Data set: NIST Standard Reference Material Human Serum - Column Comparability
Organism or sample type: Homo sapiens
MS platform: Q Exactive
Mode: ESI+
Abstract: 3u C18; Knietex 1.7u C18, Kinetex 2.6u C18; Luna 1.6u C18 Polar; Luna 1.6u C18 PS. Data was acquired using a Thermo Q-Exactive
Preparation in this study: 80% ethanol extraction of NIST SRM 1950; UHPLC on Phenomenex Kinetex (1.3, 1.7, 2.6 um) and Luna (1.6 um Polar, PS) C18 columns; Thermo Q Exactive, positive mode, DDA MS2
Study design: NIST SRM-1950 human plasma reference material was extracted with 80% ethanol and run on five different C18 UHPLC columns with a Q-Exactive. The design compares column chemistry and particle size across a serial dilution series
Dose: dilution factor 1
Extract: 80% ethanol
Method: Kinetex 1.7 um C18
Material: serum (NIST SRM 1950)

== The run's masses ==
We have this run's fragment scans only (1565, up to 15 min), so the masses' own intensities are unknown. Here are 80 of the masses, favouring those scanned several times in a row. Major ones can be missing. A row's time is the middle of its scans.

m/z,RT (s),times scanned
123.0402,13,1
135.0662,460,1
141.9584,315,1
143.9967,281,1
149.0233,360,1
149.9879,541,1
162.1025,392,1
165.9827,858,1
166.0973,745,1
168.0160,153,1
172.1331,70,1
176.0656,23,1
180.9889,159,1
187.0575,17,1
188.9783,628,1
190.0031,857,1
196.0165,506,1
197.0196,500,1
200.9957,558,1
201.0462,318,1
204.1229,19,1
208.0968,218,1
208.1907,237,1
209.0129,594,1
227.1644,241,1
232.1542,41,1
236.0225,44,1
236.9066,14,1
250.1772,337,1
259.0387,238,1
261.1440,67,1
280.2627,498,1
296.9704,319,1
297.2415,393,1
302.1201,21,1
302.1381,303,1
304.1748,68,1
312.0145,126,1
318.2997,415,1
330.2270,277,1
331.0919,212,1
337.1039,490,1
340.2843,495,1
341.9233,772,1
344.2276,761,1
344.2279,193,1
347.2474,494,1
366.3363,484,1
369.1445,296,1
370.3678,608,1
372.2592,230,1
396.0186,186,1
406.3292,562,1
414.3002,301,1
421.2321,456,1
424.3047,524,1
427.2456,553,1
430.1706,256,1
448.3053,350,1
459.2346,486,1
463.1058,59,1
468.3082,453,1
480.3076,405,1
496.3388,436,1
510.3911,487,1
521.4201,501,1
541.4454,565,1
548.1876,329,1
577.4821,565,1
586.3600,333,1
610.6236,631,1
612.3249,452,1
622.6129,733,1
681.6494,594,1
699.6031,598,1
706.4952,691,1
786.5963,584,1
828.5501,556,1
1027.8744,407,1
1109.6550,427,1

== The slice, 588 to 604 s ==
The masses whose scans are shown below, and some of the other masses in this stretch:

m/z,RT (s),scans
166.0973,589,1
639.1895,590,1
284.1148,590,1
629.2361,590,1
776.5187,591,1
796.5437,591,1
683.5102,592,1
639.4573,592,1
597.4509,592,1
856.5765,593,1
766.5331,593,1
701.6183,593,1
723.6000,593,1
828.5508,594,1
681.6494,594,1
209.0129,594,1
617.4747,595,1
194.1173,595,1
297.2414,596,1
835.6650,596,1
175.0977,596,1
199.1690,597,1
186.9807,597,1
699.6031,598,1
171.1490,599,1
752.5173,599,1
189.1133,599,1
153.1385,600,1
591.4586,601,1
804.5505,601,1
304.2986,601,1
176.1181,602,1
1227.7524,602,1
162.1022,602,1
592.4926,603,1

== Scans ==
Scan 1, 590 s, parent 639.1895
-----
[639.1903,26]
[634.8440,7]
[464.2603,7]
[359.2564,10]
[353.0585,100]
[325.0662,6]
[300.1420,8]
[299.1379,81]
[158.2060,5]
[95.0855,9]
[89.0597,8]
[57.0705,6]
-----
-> Fragments with one fitting formula: 95.0855 C7H11+, 89.0597 C4H9O2+, 57.0705 C4H9+.

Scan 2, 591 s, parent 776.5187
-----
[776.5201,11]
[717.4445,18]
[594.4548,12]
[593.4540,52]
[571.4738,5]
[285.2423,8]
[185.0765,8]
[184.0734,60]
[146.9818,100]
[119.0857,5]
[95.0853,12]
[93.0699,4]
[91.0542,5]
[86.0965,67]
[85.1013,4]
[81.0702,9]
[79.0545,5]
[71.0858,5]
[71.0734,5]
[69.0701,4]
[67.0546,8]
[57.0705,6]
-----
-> C42H76NNaO8P+; most likely C42H76NO8P as [M+Na]+. No structure assigned. Likely class: Glycerophospholipids.
Peak assignments:
- 776.5201 C42H76NNaO8P+ (precursor)
- 717.4445 C39H67NaO8P+ (C3H9N lost)
- 571.4738 C37H63O4+
- 285.2423 C17H33O3+
- 146.9818 C2H5NaO4P+
- 119.0857 C9H11+
- 95.0853 C7H11+
- 93.0699 C7H9+
- 91.0542 C7H7+
- 86.0965 C5H12N+
- 85.1013 C6H13+
- 81.0702 C6H9+
- 79.0545 C6H7+
- 71.0858 C5H11+
- 69.0701 C5H9+
- 67.0546 C5H7+
- 57.0705 C4H9+

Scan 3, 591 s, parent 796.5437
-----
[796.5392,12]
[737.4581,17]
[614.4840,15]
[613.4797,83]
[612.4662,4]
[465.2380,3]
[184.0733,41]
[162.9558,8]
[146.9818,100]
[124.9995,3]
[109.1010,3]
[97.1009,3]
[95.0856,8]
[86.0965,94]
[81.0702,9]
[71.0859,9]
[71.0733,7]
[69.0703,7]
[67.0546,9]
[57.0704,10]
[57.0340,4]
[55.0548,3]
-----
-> Probably PC 34:2;O, C42H80NO9P, as [M+Na]+.
Peak assignments:
- 796.5392 C42H80NNaO9P+ (precursor)
- 146.9818 C2H5NaO4P+
- 95.0856 C7H11+
- 86.0965 C5H12N+
- 81.0702 C6H9+
- 71.0859 C5H11+
- 69.0703 C5H9+
- 67.0546 C5H7+
- 57.0704 C4H9+

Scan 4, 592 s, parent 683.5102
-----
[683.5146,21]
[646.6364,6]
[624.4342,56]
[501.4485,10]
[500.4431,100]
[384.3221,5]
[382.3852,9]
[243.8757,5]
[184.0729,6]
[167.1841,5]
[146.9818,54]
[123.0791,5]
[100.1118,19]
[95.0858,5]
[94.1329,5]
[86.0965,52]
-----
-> C36H73N2NaO6P+; most likely C36H73N2O6P as [M+Na]+. No structure assigned. Likely class: Sphingolipids.
Peak assignments:
- 683.5146 C36H73N2NaO6P+ (precursor)
- 624.4342 C33H64NNaO6P+ (C3H9N lost)
- 500.4431 C31H59NNaO2+
- 146.9818 C2H5NaO4P+
- 100.1118 C6H14N+
- 95.0858 C7H11+
- 86.0965 C5H12N+

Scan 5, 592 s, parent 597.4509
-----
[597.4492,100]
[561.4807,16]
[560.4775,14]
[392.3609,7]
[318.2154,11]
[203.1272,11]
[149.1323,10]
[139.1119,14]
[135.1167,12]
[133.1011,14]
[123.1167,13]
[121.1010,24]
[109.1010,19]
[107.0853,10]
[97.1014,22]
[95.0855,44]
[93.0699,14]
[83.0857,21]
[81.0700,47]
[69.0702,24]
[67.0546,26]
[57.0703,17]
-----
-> Tentative formulas, best first: C38H61O5+, score 0.78. If C38H61O5+: assigned ions: 203.1272 C10H19O4+, 149.1323 C11H17+, 139.1119 C9H15O+, 135.1167 C10H15+, 133.1011 C10H13+, 123.1167 C9H15+, 121.1010 C9H13+, 109.1010 C8H13+, 107.0853 C8H11+, 97.1014 C7H13+, 95.0855 C7H11+, 93.0699 C7H9+, 83.0857 C6H11+, 81.0700 C6H9+, 69.0702 C5H9+, 67.0546 C5H7+, 57.0703 C4H9+. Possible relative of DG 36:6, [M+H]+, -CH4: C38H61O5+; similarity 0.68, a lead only.

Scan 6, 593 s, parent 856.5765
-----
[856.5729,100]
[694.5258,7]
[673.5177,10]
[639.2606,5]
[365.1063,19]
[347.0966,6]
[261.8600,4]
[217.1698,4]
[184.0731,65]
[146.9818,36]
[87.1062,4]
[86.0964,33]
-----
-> Neutral losses: C6H10O5 to 694.5258. Fragments with one fitting formula: 86.0964 C5H12N+.

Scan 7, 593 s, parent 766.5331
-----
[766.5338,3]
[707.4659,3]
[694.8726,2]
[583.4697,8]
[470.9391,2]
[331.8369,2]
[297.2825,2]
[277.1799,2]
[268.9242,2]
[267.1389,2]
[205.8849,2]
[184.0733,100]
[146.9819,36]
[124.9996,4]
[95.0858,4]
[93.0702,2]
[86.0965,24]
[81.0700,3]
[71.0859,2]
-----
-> Best ion formula, uncertain: C41H78NNaO8P+. This ion alone may not settle the call.
Peak assignments:
- 766.5338 C41H78NNaO8P+ (precursor)
- 146.9819 C2H5NaO4P+
- 86.0965 C5H12N+

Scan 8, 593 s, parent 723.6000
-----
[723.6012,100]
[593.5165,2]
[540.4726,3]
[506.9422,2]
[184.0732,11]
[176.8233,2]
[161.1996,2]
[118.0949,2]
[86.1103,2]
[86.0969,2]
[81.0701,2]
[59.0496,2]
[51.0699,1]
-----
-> Fragments with one fitting formula: 86.0969 C5H12N+, 81.0701 C6H9+, 59.0496 C3H7O+.

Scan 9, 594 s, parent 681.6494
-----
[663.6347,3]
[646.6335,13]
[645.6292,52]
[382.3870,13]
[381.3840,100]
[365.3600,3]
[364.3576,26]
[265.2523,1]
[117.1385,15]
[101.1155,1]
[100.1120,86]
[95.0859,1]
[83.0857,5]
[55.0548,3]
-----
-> Ion formula C42H85N2O4+; adduct and structure open. Likely class: Fatty Acyls.
Peak assignments:
- 645.6292 C42H81N2O2+ (2 H2O lost)
- 381.3840 C24H49N2O+
- 364.3576 C24H46NO+
- 117.1385 C6H17N2+
- 100.1120 C6H14N+
- 83.0857 C6H11+

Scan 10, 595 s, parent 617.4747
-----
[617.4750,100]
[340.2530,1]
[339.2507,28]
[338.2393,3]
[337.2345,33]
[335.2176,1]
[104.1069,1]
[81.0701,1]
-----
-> Best ion formula, uncertain: C36H66NaO6+.
Peak assignments:
- 617.4750 C36H66NaO6+ (precursor)
- 339.2507 C18H36NaO4+
- 337.2345 C18H34NaO4+

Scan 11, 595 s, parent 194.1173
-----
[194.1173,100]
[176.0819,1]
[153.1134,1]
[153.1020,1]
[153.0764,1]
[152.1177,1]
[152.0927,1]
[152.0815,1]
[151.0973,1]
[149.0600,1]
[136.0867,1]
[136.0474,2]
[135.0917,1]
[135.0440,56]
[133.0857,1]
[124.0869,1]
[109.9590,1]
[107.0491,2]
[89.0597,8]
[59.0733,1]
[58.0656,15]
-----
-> Ion formula C11H16NO2+; adduct and structure open.
Candidates for C11H16NO2 [M]+, with the chance of each:
- (4-carboxyphenyl)methyl-trimethylazanium, C[N+](C)(C)Cc1ccc(C(=O)O)cc1, p=0.34
- none of these, p=0.66
Peak assignments:
- 194.1173 C11H16NO2+ (precursor)
- 135.0440 C8H7O2+ (C3H9N lost)
- 58.0656 C3H8N+

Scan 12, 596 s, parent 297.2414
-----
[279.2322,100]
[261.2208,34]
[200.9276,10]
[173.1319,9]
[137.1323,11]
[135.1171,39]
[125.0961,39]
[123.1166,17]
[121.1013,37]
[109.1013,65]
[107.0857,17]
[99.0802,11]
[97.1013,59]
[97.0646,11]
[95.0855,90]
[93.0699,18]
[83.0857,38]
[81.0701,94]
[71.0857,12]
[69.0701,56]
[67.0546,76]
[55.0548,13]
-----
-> Ion formula C18H33O3+; adduct and structure open.
Peak assignments:
- 279.2322 C18H31O2+ (H2O lost)
- 261.2208 C18H29O+ (2 H2O lost)
- 137.1323 C10H17+
- 135.1171 C10H15+
- 125.0961 C8H13O+
- 123.1166 C9H15+
- 121.1013 C9H13+
- 109.1013 C8H13+
- 107.0857 C8H11+
- 99.0802 C6H11O+
- 97.1013 C7H13+
- 97.0646 C6H9O+
- 95.0855 C7H11+
- 93.0699 C7H9+
- 83.0857 C6H11+
- 81.0701 C6H9+
- 71.0857 C5H11+
- 69.0701 C5H9+
- 67.0546 C5H7+
- 55.0548 C4H7+

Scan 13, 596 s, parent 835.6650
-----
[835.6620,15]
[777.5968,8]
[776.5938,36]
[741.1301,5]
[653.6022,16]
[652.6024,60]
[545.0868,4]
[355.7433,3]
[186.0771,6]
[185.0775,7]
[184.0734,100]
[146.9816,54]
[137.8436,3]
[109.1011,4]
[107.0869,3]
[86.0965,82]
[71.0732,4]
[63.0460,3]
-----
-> Ion formula C47H93N2NaO6P+; adduct and structure open. Likely class: Sphingolipids.
Peak assignments:
- 835.6620 C47H93N2NaO6P+ (precursor)
- 776.5938 C44H84NNaO6P+ (C3H9N lost)
- 146.9816 C2H5NaO4P+
- 86.0965 C5H12N+

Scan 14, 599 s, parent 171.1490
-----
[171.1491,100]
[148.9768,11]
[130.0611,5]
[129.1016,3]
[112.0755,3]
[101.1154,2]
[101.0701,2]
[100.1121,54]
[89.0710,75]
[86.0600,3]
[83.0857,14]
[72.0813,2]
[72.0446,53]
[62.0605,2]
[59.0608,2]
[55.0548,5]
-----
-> C9H19N2O+; most likely C9H18N2O as [M+H]+. No structure assigned.
Peak assignments:
- 171.1491 C9H19N2O+ (precursor)
- 129.1016 C6H13N2O+ (C3H6 lost)
- 112.0755 C6H10NO+ (C3H9N lost)
- 100.1121 C6H14N+ (C3H5NO lost)
- 89.0710 C3H9N2O+ (C6H10 lost)
- 83.0857 C6H11+ (C3H8N2O lost)
- 72.0446 C3H6NO+ (C6H13N lost)
- 55.0548 C4H7+

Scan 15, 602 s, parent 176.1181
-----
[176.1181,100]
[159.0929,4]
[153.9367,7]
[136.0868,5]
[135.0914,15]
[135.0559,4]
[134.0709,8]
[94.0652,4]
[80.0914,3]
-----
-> Ion formula C10H14N3+; adduct and structure open.
Peak assignments:
- 176.1181 C10H14N3+ (precursor)
- 136.0868 C7H10N3+ (C3H4 lost)
- 135.0914 C8H11N2+ (C2H3N lost)
- 134.0709 C7H8N3+ (C3H6 lost)
- 94.0652 C6H8N+ (C4H6N2 lost)

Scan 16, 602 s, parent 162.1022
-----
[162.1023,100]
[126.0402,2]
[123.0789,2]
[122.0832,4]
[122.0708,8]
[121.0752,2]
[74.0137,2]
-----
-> Ion formula C9H12N3+; adduct and structure open.
Peak assignments:
- 162.1023 C9H12N3+ (precursor)
- 123.0789 C6H9N3+•
- 122.0832 C7H10N2+•
- 122.0708 C6H8N3+ (C3H4 lost)
- 121.0752 C7H9N2+ (C2H3N lost)

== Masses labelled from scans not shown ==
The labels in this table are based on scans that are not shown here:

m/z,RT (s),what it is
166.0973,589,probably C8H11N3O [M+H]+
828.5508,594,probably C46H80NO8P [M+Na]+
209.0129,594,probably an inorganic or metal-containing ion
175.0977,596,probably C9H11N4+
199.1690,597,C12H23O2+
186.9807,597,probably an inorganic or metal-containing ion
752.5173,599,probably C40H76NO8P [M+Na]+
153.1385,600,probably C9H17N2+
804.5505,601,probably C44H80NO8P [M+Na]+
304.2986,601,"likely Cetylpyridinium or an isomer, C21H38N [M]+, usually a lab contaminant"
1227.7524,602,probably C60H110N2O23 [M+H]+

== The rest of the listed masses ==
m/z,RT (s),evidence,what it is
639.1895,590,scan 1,unlabelled
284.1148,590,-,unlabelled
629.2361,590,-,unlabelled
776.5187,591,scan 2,probably C42H76NO8P [M+Na]+
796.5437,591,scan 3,"likely PC 34:2;O, C42H80NO9P [M+Na]+"
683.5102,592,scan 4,probably C36H73N2O6P [M+Na]+
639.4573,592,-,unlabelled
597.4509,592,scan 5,unlabelled
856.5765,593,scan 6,unlabelled
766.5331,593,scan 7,tentatively C41H78NNaO8P+
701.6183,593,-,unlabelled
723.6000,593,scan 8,unlabelled
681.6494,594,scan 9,C42H85N2O4+
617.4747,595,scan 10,tentatively C36H66NaO6+
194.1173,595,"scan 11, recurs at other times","C11H16NO2+ (perhaps background, or a peak's tail)"
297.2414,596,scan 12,C18H33O3+
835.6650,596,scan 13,C47H93N2NaO6P+
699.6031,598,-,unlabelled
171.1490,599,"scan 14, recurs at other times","probably C9H18N2O [M+H]+ (perhaps background, or a peak's tail)"
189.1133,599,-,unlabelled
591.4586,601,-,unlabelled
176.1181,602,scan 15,C10H14N3+
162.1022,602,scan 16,C9H12N3+
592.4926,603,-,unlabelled